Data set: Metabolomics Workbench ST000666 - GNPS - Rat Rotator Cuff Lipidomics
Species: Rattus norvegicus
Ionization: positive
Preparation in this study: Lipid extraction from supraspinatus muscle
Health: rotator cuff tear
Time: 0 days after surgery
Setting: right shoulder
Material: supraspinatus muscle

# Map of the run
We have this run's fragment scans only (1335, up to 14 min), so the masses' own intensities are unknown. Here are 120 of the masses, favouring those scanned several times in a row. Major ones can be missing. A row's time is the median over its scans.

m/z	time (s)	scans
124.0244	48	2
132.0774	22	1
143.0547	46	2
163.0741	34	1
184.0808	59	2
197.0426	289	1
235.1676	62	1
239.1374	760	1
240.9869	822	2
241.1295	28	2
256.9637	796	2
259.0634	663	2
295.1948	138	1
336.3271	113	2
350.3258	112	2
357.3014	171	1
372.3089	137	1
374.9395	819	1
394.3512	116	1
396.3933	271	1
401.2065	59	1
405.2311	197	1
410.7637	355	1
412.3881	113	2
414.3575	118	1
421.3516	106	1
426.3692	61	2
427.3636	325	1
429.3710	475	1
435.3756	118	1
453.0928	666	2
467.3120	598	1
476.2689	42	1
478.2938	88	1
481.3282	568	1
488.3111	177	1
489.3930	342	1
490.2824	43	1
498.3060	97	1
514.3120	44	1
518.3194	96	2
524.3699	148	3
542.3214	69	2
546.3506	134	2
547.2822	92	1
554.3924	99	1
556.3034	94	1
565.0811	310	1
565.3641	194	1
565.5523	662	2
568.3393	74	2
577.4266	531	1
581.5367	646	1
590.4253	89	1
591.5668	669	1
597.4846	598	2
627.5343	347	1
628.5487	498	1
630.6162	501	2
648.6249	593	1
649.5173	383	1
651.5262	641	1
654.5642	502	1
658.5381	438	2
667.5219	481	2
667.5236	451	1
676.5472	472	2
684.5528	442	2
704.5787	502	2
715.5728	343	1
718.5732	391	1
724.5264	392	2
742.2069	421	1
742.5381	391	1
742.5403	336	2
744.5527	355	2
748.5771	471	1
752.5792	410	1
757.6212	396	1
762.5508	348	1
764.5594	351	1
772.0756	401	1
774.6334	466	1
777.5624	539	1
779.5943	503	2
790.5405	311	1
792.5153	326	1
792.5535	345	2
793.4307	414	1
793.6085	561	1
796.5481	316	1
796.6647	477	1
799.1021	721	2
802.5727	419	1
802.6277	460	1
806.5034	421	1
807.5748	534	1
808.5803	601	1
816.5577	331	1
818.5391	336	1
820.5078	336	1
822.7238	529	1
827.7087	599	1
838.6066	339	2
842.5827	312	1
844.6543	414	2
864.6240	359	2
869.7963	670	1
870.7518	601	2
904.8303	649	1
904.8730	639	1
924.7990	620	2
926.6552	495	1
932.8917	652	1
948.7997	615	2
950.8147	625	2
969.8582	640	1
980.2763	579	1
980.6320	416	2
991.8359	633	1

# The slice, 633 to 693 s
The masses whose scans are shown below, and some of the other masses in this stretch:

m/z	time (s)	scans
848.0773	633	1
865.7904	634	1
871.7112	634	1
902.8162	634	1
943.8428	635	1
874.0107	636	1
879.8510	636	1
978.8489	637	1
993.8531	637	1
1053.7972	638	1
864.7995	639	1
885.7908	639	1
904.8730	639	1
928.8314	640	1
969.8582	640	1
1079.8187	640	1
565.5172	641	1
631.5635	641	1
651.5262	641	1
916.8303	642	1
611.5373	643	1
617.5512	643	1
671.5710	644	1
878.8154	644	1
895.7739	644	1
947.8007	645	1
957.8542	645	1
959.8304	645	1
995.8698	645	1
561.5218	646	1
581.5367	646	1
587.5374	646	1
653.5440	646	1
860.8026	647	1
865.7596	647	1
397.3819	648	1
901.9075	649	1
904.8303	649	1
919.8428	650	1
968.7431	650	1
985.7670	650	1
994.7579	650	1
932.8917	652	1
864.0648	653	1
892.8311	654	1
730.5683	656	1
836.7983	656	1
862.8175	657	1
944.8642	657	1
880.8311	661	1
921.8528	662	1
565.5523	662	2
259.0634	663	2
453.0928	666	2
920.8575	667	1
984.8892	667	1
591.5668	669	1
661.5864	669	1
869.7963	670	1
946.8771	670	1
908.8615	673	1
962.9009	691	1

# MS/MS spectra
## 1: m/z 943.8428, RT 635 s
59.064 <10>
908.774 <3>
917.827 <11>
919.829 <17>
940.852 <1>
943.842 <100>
Ion formula probably C59H111N2O6+. Another ion of the same compound would help confirm this.

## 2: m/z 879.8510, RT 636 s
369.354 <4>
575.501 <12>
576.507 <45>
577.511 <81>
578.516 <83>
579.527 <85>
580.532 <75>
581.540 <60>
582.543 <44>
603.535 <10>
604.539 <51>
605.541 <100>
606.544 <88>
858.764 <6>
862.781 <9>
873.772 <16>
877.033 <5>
Ion formula probably C56H112NO5+. What was isolated is the M+1 isotope of that ion.

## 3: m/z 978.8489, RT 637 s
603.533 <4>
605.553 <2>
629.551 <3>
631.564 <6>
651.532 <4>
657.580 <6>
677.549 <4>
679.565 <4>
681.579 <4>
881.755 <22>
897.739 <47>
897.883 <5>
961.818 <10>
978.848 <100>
Ion formula probably C63H112NO6+.

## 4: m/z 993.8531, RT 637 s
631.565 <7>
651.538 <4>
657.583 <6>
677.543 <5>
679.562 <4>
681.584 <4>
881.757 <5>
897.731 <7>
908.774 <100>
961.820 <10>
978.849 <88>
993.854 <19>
Ion formula probably C63H113N2O6+. Another ion of the same compound would help confirm this.
Fragment ions: 651.538: C43H71O4+; 657.583: C43H77O4+; 677.543: C40H73N2O6+; 679.562: C40H75N2O6+; 681.584: C45H77O4+; 881.757: C57H101O6+; 908.774: C58H102NO6+ (loss of C5H11N); 993.854: C63H113N2O6+ (precursor)

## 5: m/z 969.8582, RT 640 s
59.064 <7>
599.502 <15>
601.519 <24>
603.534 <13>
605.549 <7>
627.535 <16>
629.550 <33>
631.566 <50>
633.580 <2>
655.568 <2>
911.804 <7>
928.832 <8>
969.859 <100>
Ion formula probably C61H113N2O6+. Another ion of the same compound would help confirm this.
Fragment ions: 655.568: C43H75O4+; 911.804: C59H107O6+ (loss of C2H6N2); 928.832: C59H110NO6+ (loss of C2H3N); 969.859: C61H113N2O6+ (precursor)

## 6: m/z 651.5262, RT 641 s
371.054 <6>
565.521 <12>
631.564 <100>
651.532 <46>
Likely inorganic or metal-containing ion.

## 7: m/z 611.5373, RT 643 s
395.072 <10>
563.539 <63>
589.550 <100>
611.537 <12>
Likely inorganic or metal-containing ion.

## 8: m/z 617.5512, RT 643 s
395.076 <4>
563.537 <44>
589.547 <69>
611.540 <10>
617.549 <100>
Likely inorganic or metal-containing ion.

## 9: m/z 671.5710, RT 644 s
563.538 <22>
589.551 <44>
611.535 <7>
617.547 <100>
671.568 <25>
Composition C45H76NaO2+; not identified further. Another ion of the same compound would help confirm this.

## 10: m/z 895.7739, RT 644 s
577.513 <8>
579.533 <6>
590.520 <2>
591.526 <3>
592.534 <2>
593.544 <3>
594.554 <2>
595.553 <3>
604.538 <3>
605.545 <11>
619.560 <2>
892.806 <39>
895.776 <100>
Composition C56H104NaO6+; not identified further. This scan alone may not settle the call.

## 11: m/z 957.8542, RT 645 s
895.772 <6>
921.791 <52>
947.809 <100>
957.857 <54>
Ion formula probably C60H113N2O6+. Another ion of the same compound would help confirm this. Much of the strong signal is not assigned to this ion.

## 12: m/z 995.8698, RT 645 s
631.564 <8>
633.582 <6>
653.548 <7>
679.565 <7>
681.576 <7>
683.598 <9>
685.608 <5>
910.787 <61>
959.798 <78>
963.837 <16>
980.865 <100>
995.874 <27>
Ion formula probably C63H115N2O6+. Another ion of the same compound would help confirm this.

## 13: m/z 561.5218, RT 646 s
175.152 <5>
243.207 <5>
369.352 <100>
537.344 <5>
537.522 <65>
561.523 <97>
Formula candidates: C37H69O3+, score 0.24. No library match.

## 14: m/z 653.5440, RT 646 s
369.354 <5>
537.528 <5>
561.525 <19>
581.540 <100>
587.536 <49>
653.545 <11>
Likely inorganic or metal-containing ion.

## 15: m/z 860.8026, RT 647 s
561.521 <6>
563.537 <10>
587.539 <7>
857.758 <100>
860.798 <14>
Composition C55H106NO5+; not identified further. Much of the strong signal is not assigned to this ion.

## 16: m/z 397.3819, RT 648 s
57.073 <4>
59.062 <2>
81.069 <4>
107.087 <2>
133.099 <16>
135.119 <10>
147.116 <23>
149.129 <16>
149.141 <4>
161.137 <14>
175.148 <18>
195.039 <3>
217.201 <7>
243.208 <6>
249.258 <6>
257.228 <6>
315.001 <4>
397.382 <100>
Ion formula probably C29H49+.

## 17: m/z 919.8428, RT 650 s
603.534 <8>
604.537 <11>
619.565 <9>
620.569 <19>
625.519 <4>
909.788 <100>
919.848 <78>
Ion formula probably C57H111N2O6+. Another ion of the same compound would help confirm this.

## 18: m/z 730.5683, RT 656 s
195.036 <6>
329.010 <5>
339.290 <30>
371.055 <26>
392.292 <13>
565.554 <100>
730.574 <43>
Ion formula probably C41H81NO7P+. Likely class: Glycerophospholipids.
Fragment ions: 339.290: C21H39O3+; 392.292: C20H43NO4P+; 565.554: C37H73O3+; 730.574: C41H81NO7P+ (precursor)

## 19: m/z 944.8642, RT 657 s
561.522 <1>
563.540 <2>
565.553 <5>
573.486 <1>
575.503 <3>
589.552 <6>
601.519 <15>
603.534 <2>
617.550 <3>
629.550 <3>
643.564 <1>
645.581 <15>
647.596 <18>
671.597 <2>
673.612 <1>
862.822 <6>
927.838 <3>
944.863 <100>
Composition C60H114NO6+; not identified further. Likely class: Glycerolipids.
Fragment ions: 561.522: C37H69O3+; 563.540: C37H71O3+; 565.553: C37H73O3+; 573.486: C37H65O4+; 575.503: C37H67O4+; 601.519: C39H69O4+; 603.534: C39H71O4+; 617.550: C40H73O4+; 629.550: C41H73O4+; 643.564: C42H75O4+; 645.581: C42H77O4+; 647.596: C42H79O4+; 671.597: C44H79O4+; 673.612: C44H81O4+; 862.822: C55H108NO5+ (loss of C5H6O); 927.838: C60H111O6+ (loss of NH3); 944.863: C60H114NO6+ (precursor)

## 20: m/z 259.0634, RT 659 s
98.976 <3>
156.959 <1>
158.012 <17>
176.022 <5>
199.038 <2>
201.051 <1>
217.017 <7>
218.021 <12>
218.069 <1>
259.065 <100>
Reads as iron adduct ion (FeC13H17NO+).

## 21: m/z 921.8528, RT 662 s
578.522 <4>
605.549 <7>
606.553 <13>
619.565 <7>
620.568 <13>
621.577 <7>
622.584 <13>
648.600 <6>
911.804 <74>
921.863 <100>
Ion formula probably C57H113N2O6+. Another ion of the same compound would help confirm this.

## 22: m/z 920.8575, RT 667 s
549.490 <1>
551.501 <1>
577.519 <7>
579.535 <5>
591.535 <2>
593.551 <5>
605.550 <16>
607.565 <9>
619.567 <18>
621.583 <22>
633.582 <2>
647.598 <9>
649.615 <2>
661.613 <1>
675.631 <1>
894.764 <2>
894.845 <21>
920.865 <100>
Composition C58H114NO6+; not identified further. Likely class: Glycerolipids.
Fragment ions: 549.490: C35H65O4+; 551.501: C35H67O4+; 577.519: C37H69O4+; 579.535: C37H71O4+; 591.535: C38H71O4+; 593.551: C38H73O4+; 605.550: C39H73O4+; 607.565: C39H75O4+; 619.567: C40H75O4+; 621.583: C40H77O4+; 633.582: C41H77O4+; 647.598: C42H79O4+; 649.615: C42H81O4+; 661.613: C43H81O4+; 675.631: C44H83O4+; 894.845: C56H112NO6+ (loss of C2H2); 920.865: C58H114NO6+ (precursor)

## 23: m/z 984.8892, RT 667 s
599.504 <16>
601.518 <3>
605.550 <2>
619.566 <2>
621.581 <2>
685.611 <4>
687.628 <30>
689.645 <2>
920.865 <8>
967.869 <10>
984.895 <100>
Composition C63H118NO6+; not identified further. Likely class: Glycerolipids.
Fragment ions: 599.504: C39H67O4+; 601.518: C39H69O4+; 605.550: C39H73O4+; 619.566: C40H75O4+; 621.581: C40H77O4+; 685.611: C45H81O4+; 687.628: C45H83O4+; 689.645: C45H85O4+; 920.865: C58H114NO6+ (loss of C5H4); 967.869: C63H115O6+ (loss of NH3); 984.895: C63H118NO6+ (precursor)

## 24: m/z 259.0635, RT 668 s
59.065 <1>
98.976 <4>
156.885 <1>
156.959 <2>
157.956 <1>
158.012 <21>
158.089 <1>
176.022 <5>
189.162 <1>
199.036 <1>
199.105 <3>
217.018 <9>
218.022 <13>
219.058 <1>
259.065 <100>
Reads as iron adduct ion (FeC13H17NO+).

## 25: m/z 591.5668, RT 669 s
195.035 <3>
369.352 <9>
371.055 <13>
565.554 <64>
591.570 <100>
Formula candidates: C39H75O3+, score 0.20. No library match.

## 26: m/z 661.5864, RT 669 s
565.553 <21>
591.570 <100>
Likely inorganic or metal-containing ion.

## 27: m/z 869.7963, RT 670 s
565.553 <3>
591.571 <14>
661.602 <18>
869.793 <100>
Ion formula probably C55H106NaO5+. Another ion of the same compound would help confirm this.

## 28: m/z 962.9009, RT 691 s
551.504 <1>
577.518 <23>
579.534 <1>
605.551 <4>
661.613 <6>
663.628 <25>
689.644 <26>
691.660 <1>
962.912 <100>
Ion formula probably C61H120NO6+.
Fragment ions: 551.504: C35H67O4+; 577.518: C37H69O4+; 579.534: C37H71O4+; 605.551: C39H73O4+; 661.613: C43H81O4+; 663.628: C43H83O4+; 689.644: C45H85O4+; 691.660: C45H87O4+; 962.912: C61H120NO6+ (precursor)

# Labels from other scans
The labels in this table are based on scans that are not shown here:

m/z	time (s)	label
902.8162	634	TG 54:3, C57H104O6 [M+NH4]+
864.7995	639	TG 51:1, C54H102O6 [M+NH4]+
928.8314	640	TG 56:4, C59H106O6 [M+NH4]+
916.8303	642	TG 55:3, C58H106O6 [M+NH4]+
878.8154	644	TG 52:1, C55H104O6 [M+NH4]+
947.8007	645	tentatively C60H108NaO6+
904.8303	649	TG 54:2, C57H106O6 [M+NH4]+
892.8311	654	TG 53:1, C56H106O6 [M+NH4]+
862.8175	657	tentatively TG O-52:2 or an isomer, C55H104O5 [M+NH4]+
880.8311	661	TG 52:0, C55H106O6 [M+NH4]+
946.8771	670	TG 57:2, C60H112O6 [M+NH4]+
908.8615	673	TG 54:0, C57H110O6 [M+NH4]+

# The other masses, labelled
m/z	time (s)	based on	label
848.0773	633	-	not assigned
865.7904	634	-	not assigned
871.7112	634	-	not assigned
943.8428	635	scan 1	tentatively C59H111N2O6+
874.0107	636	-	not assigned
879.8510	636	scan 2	perhaps an isotope peak of C56H112NO5+
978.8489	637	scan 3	tentatively C63H112NO6+
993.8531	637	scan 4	tentatively C63H113N2O6+
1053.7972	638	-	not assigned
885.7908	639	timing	probably [M+H]+ of the molecule that gives 902.8162 (TG 54:3)
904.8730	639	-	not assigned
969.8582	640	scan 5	tentatively C61H113N2O6+
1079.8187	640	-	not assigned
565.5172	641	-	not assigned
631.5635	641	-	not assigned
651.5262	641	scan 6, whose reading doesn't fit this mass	not assigned
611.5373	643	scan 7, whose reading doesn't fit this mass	not assigned
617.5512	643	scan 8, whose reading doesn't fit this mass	not assigned
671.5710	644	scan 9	probably C45H76NaO2+
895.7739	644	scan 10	probably C56H104NaO6+
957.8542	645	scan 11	tentatively C60H113N2O6+ (the spectrum may be mixed)
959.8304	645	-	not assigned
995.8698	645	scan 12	tentatively C63H115N2O6+
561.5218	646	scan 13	not assigned
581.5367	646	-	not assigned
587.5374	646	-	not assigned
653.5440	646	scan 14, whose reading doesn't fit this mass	not assigned
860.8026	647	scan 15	probably C55H106NO5+ (the spectrum may be mixed)
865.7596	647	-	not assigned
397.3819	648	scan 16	tentatively C29H49+
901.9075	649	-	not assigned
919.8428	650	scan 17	tentatively C57H111N2O6+
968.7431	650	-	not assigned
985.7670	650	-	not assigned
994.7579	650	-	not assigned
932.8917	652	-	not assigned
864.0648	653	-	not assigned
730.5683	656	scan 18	tentatively C41H81NO7P+
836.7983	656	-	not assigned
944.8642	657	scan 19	C60H114NO6+
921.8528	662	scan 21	tentatively C57H113N2O6+
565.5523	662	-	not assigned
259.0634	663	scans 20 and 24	probably an iron adduct ion
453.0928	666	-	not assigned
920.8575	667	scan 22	C58H114NO6+
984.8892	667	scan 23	C63H118NO6+
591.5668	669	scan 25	not assigned
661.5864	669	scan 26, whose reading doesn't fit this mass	not assigned
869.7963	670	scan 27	tentatively C55H106NaO5+
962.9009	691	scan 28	tentatively C61H120NO6+

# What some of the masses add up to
- At 634 s, 2 masses probably come from one molecule, TG 54:3 (C57H104O6): 902.8162 [M+NH4]+ and 885.7908 [M+H]+.